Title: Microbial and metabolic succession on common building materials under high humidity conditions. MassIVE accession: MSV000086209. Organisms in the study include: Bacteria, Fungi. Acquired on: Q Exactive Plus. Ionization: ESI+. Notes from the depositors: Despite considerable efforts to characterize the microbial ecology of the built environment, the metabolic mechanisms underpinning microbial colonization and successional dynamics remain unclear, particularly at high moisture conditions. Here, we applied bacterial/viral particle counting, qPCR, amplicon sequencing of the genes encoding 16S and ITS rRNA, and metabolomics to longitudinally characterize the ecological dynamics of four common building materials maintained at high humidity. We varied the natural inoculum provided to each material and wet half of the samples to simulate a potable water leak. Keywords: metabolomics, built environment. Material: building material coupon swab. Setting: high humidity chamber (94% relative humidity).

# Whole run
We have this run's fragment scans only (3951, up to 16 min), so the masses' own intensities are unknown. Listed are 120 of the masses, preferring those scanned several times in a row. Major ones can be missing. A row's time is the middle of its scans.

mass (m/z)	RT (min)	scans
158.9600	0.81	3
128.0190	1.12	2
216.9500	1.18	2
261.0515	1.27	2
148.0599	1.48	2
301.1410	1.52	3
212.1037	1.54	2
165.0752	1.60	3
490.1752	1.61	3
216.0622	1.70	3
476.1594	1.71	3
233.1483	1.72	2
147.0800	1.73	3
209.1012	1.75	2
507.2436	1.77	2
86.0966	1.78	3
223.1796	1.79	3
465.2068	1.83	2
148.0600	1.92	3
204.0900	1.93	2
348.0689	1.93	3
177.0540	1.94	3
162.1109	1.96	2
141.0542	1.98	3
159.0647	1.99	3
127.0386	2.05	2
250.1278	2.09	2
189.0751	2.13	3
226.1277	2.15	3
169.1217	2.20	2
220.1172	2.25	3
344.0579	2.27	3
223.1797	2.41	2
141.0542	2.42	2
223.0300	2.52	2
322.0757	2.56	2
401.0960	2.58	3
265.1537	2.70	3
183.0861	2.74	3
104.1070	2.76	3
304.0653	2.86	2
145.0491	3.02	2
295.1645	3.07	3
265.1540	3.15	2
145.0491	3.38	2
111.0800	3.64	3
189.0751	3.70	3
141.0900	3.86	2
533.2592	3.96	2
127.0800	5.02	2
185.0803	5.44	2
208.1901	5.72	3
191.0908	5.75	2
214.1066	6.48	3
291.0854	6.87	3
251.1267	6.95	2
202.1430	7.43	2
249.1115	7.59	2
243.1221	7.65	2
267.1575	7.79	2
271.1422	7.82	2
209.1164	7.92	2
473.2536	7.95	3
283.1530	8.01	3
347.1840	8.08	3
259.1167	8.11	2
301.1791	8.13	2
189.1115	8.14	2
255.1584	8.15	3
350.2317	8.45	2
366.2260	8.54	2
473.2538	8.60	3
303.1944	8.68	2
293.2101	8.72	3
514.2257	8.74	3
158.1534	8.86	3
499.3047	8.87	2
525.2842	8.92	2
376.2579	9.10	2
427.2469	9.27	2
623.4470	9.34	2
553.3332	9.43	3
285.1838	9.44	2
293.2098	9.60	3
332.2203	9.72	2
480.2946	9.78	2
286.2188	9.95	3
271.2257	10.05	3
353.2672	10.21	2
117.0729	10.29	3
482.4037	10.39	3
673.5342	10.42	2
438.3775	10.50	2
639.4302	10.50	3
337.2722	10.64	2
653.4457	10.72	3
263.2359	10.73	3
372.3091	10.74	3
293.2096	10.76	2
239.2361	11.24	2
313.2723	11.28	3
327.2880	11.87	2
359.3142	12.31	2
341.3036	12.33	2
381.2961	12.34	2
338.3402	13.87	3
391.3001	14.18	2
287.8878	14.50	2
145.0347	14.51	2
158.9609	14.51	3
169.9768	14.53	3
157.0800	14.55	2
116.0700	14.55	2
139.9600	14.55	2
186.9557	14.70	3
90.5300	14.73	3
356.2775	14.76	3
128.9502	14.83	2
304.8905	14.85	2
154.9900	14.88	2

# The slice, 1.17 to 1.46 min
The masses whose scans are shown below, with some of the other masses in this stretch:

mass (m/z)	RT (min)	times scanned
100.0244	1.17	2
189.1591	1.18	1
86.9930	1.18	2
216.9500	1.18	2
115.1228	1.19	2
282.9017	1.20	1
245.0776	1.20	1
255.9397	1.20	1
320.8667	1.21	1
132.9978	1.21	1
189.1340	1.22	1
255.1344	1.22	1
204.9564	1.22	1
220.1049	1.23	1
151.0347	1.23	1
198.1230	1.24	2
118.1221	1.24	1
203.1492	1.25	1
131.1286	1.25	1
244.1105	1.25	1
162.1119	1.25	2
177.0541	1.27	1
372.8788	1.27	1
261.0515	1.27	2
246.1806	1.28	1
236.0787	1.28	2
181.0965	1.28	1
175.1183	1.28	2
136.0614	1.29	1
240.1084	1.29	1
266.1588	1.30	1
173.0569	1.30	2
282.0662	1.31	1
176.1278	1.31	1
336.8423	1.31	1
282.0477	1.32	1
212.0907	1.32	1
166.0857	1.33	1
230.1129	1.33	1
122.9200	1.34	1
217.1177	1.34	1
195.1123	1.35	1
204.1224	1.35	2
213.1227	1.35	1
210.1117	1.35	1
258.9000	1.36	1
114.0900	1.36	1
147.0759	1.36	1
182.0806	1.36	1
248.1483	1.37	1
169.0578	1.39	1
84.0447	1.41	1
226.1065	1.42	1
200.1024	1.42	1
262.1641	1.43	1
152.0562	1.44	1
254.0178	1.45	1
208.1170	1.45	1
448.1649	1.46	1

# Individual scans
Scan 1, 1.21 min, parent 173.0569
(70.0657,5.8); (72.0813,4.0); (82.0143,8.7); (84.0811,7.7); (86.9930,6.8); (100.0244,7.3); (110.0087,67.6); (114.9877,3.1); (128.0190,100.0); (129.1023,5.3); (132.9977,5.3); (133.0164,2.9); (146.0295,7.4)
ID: Fragments with one fitting formula: 70.0657 C4H8N+.

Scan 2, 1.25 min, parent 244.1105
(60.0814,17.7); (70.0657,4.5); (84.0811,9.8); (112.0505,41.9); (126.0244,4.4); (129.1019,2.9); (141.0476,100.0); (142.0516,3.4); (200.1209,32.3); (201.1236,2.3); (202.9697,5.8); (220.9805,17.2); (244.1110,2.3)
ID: [M+H]+ of C10H17N3O2S, probably S-methyl-ergothioneine, CSc1ncc(CC(C(=O)[O-])[N+](C)(C)C)[nH]1.
Peak formulas, by exact mass:
244.1110 C10H18N3O2S+ (precursor)
200.1209 C9H18N3S+ (loss of CO2)
141.0476 C6H9N2S+
112.0505 C4H6N3O+
84.0811 C5H10N+
70.0657 C4H8N+
60.0814 C3H10N+ protonated trimethylamine
Chance of each structure for C10H17N3O2S [M+H]+:
S-methyl-ergothioneine, CSc1ncc(CC(C(=O)[O-])[N+](C)(C)C)[nH]1, p=71%
not listed, p=29%

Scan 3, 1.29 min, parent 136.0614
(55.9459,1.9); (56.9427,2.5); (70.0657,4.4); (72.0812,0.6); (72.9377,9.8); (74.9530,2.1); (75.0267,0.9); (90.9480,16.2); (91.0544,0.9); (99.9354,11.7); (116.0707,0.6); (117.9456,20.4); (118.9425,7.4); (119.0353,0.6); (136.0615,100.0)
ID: Likely inorganic or metal-containing ion.

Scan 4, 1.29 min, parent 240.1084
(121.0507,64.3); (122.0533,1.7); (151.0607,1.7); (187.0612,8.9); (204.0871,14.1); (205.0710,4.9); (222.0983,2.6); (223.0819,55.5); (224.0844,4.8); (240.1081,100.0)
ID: Ion C9H14N5O3+, likely [M+H]+ of C9H13N5O3; structure open. Likely class: Imidazopyrimidines.
Peak formulas, by exact mass:
240.1081 C9H14N5O3+ (precursor)
223.0819 C9H11N4O3+ (loss of NH3)
205.0710 C9H9N4O2+ (loss of H2O + NH3)
204.0871 C9H10N5O+ (loss of 2 H2O)
187.0612 C9H7N4O+ (loss of 2 H2O + NH3)
121.0507 C5H5N4+

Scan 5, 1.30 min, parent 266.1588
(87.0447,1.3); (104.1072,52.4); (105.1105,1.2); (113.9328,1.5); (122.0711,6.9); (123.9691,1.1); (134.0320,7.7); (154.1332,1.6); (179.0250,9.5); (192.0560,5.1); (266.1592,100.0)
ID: Ion C11H24NO6+, likely [M]+ of C11H24NO6; structure open. This scan alone may not settle the call.
Peak formulas, by exact mass:
266.1592 C11H24NO6+ (precursor)
104.1072 C5H14NO+
Chance of each structure for C11H24NO6 [M]+:
C[N+](C)(C)CCOC1OC(CO)C(O)C(O)C1O, p=42%
C[N+](C)(C)CCOCC1OC(O)C(O)C(O)C1O, p=6%
C[N+](C)(C)CCOC1(CO)OC(CO)C(O)C1O (in silico), p=3%
not listed, p=49%

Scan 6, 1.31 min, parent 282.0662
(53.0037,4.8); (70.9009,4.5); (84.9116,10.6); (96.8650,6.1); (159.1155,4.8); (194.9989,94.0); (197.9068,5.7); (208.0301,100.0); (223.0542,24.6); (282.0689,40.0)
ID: Comes out with scan 2, and the two masses fit one molecule, C10H17N3O2S, as [M+H]+ there and [M+K]+ here. Tentatively S-methyl-ergothioneine, CSc1ncc(CC(C(=O)[O-])[N+](C)(C)C)[nH]1 (C10H17N3O2S, [M+K]+). This ion alone may not settle the call.
Peak formulas, by exact mass:
282.0689 C10H17KN3O2S+ (precursor)
208.0301 C7H11KN3S+ (loss of C3H6O2)
194.9989 C6H8KN2OS+ (loss of C4H9NO)

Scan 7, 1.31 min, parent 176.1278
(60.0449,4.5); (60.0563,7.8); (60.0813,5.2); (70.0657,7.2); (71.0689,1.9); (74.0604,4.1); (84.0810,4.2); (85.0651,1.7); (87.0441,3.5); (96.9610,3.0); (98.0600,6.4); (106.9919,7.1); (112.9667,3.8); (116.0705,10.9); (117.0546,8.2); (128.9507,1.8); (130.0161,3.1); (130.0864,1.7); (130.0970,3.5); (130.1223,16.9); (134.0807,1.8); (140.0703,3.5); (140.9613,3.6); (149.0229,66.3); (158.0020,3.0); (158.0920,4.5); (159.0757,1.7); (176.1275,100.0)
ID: Ion C8H18NO3+, likely [M+H]+ of C8H17NO3; structure open.

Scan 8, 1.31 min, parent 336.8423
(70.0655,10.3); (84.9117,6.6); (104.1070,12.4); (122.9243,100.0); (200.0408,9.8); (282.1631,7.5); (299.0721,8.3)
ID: Likely inorganic or metal-containing ion. This scan alone may not settle the call.

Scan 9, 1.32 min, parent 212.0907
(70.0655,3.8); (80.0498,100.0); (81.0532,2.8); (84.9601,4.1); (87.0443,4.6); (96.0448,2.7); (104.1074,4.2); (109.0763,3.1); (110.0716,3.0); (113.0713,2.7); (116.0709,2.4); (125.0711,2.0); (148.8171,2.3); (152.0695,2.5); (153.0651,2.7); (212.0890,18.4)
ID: The ion is C10H14NO4+. This scan alone may not settle the call.
Peak formulas, by exact mass:
87.0443 C4H7O2+
80.0498 C5H6N+

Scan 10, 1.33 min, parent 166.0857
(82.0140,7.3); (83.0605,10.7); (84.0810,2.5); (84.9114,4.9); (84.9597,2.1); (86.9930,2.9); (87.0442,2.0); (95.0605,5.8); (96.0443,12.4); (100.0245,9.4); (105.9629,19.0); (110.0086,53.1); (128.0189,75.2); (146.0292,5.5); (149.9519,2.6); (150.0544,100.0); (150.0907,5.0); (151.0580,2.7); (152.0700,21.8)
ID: Ion C9H12NO2+, likely [M+H]+ of C9H11NO2; structure open. Much of the strong signal is not assigned to this ion.

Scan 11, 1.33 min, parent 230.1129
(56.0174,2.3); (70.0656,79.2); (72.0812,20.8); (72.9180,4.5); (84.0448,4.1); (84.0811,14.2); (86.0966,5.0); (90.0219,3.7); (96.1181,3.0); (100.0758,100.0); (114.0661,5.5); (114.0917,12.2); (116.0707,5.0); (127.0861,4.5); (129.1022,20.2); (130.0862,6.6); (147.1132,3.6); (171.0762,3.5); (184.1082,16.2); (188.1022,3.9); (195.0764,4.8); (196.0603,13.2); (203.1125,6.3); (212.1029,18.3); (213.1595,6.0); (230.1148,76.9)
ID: [M+H]+ of C9H15N3O4; a weak lead is asparagylproline, NC(=O)CC(N)C(=O)N1CCCC1C(=O)O or something close to it. Likely class: Carboxylic acids and derivatives.
Peak formulas, by exact mass:
230.1148 C9H16N3O4+ (precursor)
212.1029 C9H14N3O3+ (loss of H2O)
195.0764 C9H11N2O3+ (loss of H2O + NH3)
184.1082 C8H14N3O2+ (loss of CH2O2)
130.0862 C6H12NO2+
129.1022 C6H13N2O+
127.0861 C6H11N2O+
116.0707 C5H10NO2+
114.0917 C6H12NO+
114.0661 C4H8N3O+
100.0758 C5H10NO+
86.0966 C5H12N+
84.0811 C5H10N+
84.0448 C4H6NO+
72.0812 C4H10N+
70.0656 C4H8N+

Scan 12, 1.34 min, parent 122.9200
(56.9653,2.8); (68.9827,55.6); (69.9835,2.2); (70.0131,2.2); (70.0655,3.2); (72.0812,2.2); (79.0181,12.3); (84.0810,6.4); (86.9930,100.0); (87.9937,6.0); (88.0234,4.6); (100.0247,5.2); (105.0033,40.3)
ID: No annotation.

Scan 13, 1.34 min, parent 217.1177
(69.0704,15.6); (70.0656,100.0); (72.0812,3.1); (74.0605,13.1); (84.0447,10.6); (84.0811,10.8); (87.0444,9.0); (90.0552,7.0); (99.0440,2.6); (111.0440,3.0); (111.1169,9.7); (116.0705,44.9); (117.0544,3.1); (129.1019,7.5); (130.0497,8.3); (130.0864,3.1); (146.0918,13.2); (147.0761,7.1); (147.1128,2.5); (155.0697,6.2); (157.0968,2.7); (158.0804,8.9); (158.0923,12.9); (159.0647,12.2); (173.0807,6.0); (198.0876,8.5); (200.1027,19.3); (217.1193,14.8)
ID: Ion C9H17N2O4+, likely [M+H]+ of C9H16N2O4; structure open.
Peak formulas, by exact mass:
217.1193 C9H17N2O4+ (precursor)
173.0807 C8H13O4+ (loss of CH4N2)
159.0647 C7H11O4+ (loss of C2H6N2)
158.0804 C7H12NO3+ (loss of C2H5NO)
155.0697 C8H11O3+ (loss of CH6N2O)
147.0761 C5H11N2O3+ (loss of C4H6O)
130.0497 C5H8NO3+ (loss of C4H9NO)
129.1019 C6H13N2O+ (loss of C3H4O3)
116.0705 C5H10NO2+
111.1169 C8H15+
90.0552 C3H8NO2+
87.0444 C4H7O2+
84.0811 C5H10N+
84.0447 C4H6NO+
74.0605 C3H8NO+
70.0656 C4H8N+
69.0704 C5H9+

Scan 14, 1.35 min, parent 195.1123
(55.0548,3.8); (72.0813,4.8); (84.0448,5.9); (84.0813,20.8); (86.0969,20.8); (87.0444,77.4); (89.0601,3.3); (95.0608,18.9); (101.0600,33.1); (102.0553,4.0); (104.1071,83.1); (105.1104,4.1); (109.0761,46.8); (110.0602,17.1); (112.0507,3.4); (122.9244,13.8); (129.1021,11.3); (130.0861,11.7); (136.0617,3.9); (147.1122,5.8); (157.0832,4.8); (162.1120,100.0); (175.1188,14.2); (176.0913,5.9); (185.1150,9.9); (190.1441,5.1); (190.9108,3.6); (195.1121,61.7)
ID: Ion C10H15N2O2+, likely [M+H]+ of C10H14N2O2; structure open. This scan alone may not settle the call.
Peak formulas, by exact mass:
195.1121 C10H15N2O2+ (precursor)
130.0861 C6H12NO2+ (loss of C4H3N)
129.1021 C6H13N2O+ (loss of C4H2O)
110.0602 C6H8NO+ (loss of C4H7NO)
109.0761 C6H9N2+ (loss of C4H6O2)
101.0600 C5H9O2+ (loss of C5H6N2)
95.0608 C5H7N2+
87.0444 C4H7O2+
86.0969 C5H12N+
84.0813 C5H10N+
84.0448 C4H6NO+
72.0813 C4H10N+

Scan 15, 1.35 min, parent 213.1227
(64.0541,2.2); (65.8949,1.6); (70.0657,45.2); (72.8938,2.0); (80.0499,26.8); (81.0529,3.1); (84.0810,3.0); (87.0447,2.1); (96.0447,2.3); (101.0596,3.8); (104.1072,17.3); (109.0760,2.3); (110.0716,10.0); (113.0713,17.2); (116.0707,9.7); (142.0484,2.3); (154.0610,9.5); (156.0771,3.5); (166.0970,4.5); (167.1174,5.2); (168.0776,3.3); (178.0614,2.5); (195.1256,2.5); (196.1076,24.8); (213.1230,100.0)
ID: Ion C10H17N2O3+, likely [M+H]+ of C10H16N2O3; structure open.
Peak formulas, by exact mass:
213.1230 C10H17N2O3+ (precursor)
167.1174 C9H15N2O+ (loss of CH2O2)
116.0707 C5H10NO2+ (loss of C5H7NO)
113.0713 C5H9N2O+
109.0760 C6H9N2+
104.1072 C5H14NO+
101.0596 C5H9O2+
96.0447 C5H6NO+
87.0447 C4H7O2+
84.0810 C5H10N+
80.0499 C5H6N+
70.0657 C4H8N+
Chance of each structure for C10H16N2O3 [M+H]+:
Pro-Pro, O=C(O)C1CCCN1C(=O)C1CCCN1, p=39%
not listed, p=61%

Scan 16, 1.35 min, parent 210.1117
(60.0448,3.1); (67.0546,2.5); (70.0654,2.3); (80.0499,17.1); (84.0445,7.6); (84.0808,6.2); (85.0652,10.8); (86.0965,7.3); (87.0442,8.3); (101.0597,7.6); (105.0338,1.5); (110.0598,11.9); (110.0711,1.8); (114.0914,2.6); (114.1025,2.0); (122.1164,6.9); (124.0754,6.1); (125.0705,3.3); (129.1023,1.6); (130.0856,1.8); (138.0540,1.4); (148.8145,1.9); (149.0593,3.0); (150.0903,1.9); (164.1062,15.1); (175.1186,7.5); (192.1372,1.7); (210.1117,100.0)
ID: Ion C11H16NO3+, likely [M+H]+ of C11H15NO3; structure open.
Peak formulas, by exact mass:
210.1117 C11H16NO3+ (precursor)
164.1062 C10H14NO+ (loss of CH2O2)
150.0903 C9H12NO+ (loss of C2H4O2)
149.0593 C9H9O2+ (loss of C2H7NO)
138.0540 C7H8NO2+ (loss of C4H8O)
130.0856 C6H12NO2+ (loss of C5H4O)
124.0754 C7H10NO+ (loss of C4H6O2)
114.0914 C6H12NO+ (loss of C5H4O2)
110.0598 C6H8NO+
105.0338 C7H5O+
101.0597 C5H9O2+
87.0442 C4H7O2+
86.0965 C5H12N+
85.0652 C5H9O+
84.0808 C5H10N+
84.0445 C4H6NO+
80.0499 C5H6N+
70.0654 C4H8N+
67.0546 C5H7+
60.0448 C2H6NO+
Chance of each structure for C11H15NO3 [M+H]+:
p-Lactophenetide, CCOc1ccc(NC(=O)C(C)O)cc1, p=26%
not listed, p=74%

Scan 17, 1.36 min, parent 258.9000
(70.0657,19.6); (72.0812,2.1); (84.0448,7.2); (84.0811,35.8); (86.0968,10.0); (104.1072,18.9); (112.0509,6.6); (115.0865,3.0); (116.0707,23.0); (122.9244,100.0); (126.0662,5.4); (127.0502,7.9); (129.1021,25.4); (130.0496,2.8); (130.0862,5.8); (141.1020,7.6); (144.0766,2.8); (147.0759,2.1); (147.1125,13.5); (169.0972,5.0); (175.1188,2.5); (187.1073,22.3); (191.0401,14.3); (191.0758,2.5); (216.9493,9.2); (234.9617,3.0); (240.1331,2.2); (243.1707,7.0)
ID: Likely salt cluster ion: C3H3O6Na2K2+. This scan alone may not settle the call.

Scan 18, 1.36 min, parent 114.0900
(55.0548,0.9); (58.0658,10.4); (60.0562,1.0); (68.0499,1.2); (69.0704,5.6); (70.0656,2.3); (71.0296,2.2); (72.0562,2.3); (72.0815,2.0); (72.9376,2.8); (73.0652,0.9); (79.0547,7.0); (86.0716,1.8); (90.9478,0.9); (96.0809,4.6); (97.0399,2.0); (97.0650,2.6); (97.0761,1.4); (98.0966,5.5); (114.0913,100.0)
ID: Ion C6H12NO+, likely [M+H]+ of C6H11NO; structure open.
Peak formulas, by exact mass:
114.0913 C6H12NO+ (precursor)
97.0650 C6H9O+ (loss of NH3)
96.0809 C6H10N+ (loss of H2O)
79.0547 C6H7+ (loss of H2O + NH3)
73.0652 C4H9O+ (loss of C2H3N)
72.0815 C4H10N+ (loss of C2H2O)
70.0656 C4H8N+ (loss of C2H4O)
69.0704 C5H9+ (loss of CH3NO)
68.0499 C4H6N+ (loss of C2H6O)
58.0658 C3H8N+ (loss of C3H4O)
55.0548 C4H7+ (loss of C2H5NO)

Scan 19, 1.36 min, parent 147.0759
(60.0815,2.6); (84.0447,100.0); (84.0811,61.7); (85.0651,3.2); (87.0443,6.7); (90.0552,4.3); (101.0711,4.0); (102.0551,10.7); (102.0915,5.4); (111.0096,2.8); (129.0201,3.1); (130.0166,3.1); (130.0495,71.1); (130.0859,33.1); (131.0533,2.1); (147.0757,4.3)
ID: The ion is C5H11N2O3+. Likely class: Carboxylic acids and derivatives.
Peak formulas, by exact mass:
147.0757 C5H11N2O3+ (precursor)
130.0495 C5H8NO3+ (loss of NH3)
102.0551 C4H8NO2+ (loss of CH3NO)
90.0552 C3H8NO2+ (loss of C2H3NO)
87.0443 C4H7O2+ (loss of CH4N2O)
84.0447 C4H6NO+ (loss of CH5NO2)

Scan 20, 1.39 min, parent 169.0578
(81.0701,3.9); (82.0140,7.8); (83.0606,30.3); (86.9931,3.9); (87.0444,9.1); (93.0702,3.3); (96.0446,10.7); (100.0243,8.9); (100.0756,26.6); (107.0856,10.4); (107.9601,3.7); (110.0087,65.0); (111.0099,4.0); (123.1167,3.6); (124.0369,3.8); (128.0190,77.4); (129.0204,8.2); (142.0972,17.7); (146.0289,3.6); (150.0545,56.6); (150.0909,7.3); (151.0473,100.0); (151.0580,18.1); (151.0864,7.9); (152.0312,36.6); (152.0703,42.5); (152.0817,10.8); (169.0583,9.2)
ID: Ion C5H10N2NaO3+, likely [M+Na]+ of C5H10N2O3; structure open. This scan alone may not settle the call.
Peak formulas, by exact mass:
169.0583 C5H10N2NaO3+ (precursor)
152.0312 C5H7NNaO3+ (loss of NH3)
151.0473 C5H8N2NaO2+ (loss of H2O)
100.0756 C5H10NO+ (loss of NNaO2)
96.0446 C5H6NO+
87.0444 C4H7O2+ (loss of CH3N2NaO)
83.0606 C4H7N2+ (loss of CH3NaO3)
Chance of each structure for C5H10N2O3 [M+Na]+:
Glutamine, NC(=O)CCC(N)C(=O)O, p=32%
not listed, p=68%

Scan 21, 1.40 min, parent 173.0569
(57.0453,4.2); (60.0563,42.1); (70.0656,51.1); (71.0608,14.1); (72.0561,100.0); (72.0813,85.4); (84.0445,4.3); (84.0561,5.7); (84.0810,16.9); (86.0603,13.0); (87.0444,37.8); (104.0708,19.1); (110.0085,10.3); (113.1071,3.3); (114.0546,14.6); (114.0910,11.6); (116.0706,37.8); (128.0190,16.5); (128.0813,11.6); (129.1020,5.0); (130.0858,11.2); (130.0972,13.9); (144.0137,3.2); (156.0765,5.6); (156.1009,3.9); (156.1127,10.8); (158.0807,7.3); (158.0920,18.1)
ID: Fragments with one fitting formula: 114.0546 C5H8NO2+, 87.0444 C4H7O2+, 86.0603 C4H8NO+, 71.0608 C3H7N2+, 70.0656 C4H8N+.

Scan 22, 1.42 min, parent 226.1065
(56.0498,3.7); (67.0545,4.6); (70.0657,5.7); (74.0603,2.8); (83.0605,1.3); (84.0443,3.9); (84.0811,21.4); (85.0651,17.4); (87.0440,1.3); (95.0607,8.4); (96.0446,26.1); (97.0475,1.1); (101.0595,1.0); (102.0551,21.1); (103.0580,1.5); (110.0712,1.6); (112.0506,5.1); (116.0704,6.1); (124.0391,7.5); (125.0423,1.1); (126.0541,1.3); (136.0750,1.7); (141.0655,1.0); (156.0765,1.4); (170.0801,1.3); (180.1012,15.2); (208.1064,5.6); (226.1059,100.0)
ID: The ion is C11H16NO4+.
Peak formulas, by exact mass:
226.1059 C11H16NO4+ (precursor)
180.1012 C10H14NO2+ (loss of CH2O2)
170.0801 C8H12NO3+ (loss of C3H4O)
136.0750 C8H10NO+ (loss of C3H6O3)
126.0541 C6H8NO2+
124.0391 C6H6NO2+
116.0704 C5H10NO2+
102.0551 C4H8NO2+
96.0446 C5H6NO+
87.0440 C4H7O2+
85.0651 C5H9O+
84.0811 C5H10N+
84.0443 C4H6NO+
74.0603 C3H8NO+
70.0657 C4H8N+
67.0545 C5H7+
56.0498 C3H6N+

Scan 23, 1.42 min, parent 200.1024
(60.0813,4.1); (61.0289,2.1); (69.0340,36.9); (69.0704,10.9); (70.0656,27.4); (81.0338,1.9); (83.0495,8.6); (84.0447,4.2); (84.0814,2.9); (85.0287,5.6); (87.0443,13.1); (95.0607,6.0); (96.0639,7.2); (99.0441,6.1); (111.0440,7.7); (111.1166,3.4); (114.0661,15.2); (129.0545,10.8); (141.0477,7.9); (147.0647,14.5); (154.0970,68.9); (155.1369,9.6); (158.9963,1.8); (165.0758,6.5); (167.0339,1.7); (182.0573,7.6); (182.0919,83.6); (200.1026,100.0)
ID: Ion C8H14N3O3+, likely [M+H]+ of C8H13N3O3; structure open.
Peak formulas, by exact mass:
200.1026 C8H14N3O3+ (precursor)
182.0919 C8H12N3O2+ (loss of H2O)
154.0970 C7H12N3O+ (loss of CH2O2)
129.0545 C6H9O3+ (loss of C2H5N3)
114.0661 C4H8N3O+ (loss of C4H6O2)
111.0440 C6H7O2+ (loss of C2H7N3O)
99.0441 C5H7O2+
95.0607 C5H7N2+
87.0443 C4H7O2+
85.0287 C4H5O2+
84.0447 C4H6NO+
83.0495 C5H7O+
70.0656 C4H8N+
69.0704 C5H9+
69.0340 C4H5O+
60.0813 C3H10N+
Chance of each structure for C8H13N3O3 [M+H]+:
4-(2-imino-3-methyl-5-oxoimidazolidin-1-yl)butanoic acid, CN1CC(=O)N(CCCC(=O)O)C1=N, p=26%
not listed, p=74%

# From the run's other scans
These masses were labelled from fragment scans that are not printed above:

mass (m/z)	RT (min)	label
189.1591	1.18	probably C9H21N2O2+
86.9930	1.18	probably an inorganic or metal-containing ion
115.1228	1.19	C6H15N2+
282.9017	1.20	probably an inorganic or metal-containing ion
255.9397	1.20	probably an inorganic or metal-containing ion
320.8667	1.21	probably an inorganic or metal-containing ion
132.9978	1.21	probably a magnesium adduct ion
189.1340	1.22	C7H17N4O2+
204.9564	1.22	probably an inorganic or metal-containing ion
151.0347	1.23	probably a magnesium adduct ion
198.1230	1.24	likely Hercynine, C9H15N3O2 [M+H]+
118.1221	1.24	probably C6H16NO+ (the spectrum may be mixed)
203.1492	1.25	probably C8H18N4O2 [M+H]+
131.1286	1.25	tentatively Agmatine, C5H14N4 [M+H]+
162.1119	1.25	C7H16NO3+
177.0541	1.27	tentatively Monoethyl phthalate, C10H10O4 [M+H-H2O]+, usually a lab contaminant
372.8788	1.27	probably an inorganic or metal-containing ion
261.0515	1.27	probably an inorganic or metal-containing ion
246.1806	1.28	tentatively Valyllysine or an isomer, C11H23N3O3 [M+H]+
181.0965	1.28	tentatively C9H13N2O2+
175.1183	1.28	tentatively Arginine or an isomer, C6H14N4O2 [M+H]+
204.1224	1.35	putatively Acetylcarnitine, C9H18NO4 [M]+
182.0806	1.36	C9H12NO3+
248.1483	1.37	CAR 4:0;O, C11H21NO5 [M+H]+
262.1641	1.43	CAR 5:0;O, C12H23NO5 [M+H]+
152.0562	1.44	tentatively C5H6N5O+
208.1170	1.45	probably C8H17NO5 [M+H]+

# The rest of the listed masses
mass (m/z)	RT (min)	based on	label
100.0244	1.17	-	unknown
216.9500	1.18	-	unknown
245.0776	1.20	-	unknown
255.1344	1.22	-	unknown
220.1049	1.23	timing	probably [M+Na]+ of the molecule that gives 198.1230 (likely Hercynine)
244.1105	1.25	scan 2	likely S-methyl-ergothioneine, C10H17N3O2S [M+H]+
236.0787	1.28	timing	probably [M+K]+ of the molecule that gives 198.1230 (likely Hercynine)
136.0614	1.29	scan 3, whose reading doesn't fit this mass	unknown
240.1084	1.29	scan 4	probably C9H13N5O3 [M+H]+
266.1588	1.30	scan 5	probably C11H24NO6 [M]+
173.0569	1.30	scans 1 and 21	unknown
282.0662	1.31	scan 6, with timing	probably [M+K]+ of the molecule that gives 244.1105 (likely S-methyl-ergothioneine)
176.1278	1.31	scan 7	probably C8H17NO3 [M+H]+
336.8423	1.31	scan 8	probably an inorganic or metal-containing ion
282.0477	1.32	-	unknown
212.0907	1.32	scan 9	probably C10H14NO4+
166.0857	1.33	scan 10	probably C9H11NO2 [M+H]+ (the spectrum may be mixed)
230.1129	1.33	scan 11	tentatively asparagylproline or an isomer, C9H15N3O4 [M+H]+
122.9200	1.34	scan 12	unknown
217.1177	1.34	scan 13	probably C9H16N2O4 [M+H]+
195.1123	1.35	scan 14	probably C10H14N2O2 [M+H]+
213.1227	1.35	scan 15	probably C10H16N2O3 [M+H]+
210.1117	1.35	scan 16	probably C11H15NO3 [M+H]+
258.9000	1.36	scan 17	probably a salt cluster ion
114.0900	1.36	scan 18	probably C6H11NO [M+H]+
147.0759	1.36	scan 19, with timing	probably [M+H]+ of the molecule that gives 169.0578 (C5H10N2O3)
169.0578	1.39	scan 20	probably C5H10N2O3 [M+Na]+
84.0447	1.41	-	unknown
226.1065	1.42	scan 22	C11H16NO4+
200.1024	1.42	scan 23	probably C8H13N3O3 [M+H]+
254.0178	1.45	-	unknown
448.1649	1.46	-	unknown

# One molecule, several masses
- At 1.24 min, 3 masses probably come from one molecule, likely Hercynine (C9H15N3O2): 198.1230 [M+H]+, 220.1049 [M+Na]+ and 236.0787 [M+K]+.
- At 1.25 min, 2 masses probably come from one molecule, likely S-methyl-ergothioneine (C10H17N3O2S): 244.1105 [M+H]+ and 282.0662 [M+K]+.
- At 1.39 min, 2 masses probably come from one molecule, C5H10N2O3: 169.0578 [M+Na]+ and 147.0759 [M+H]+.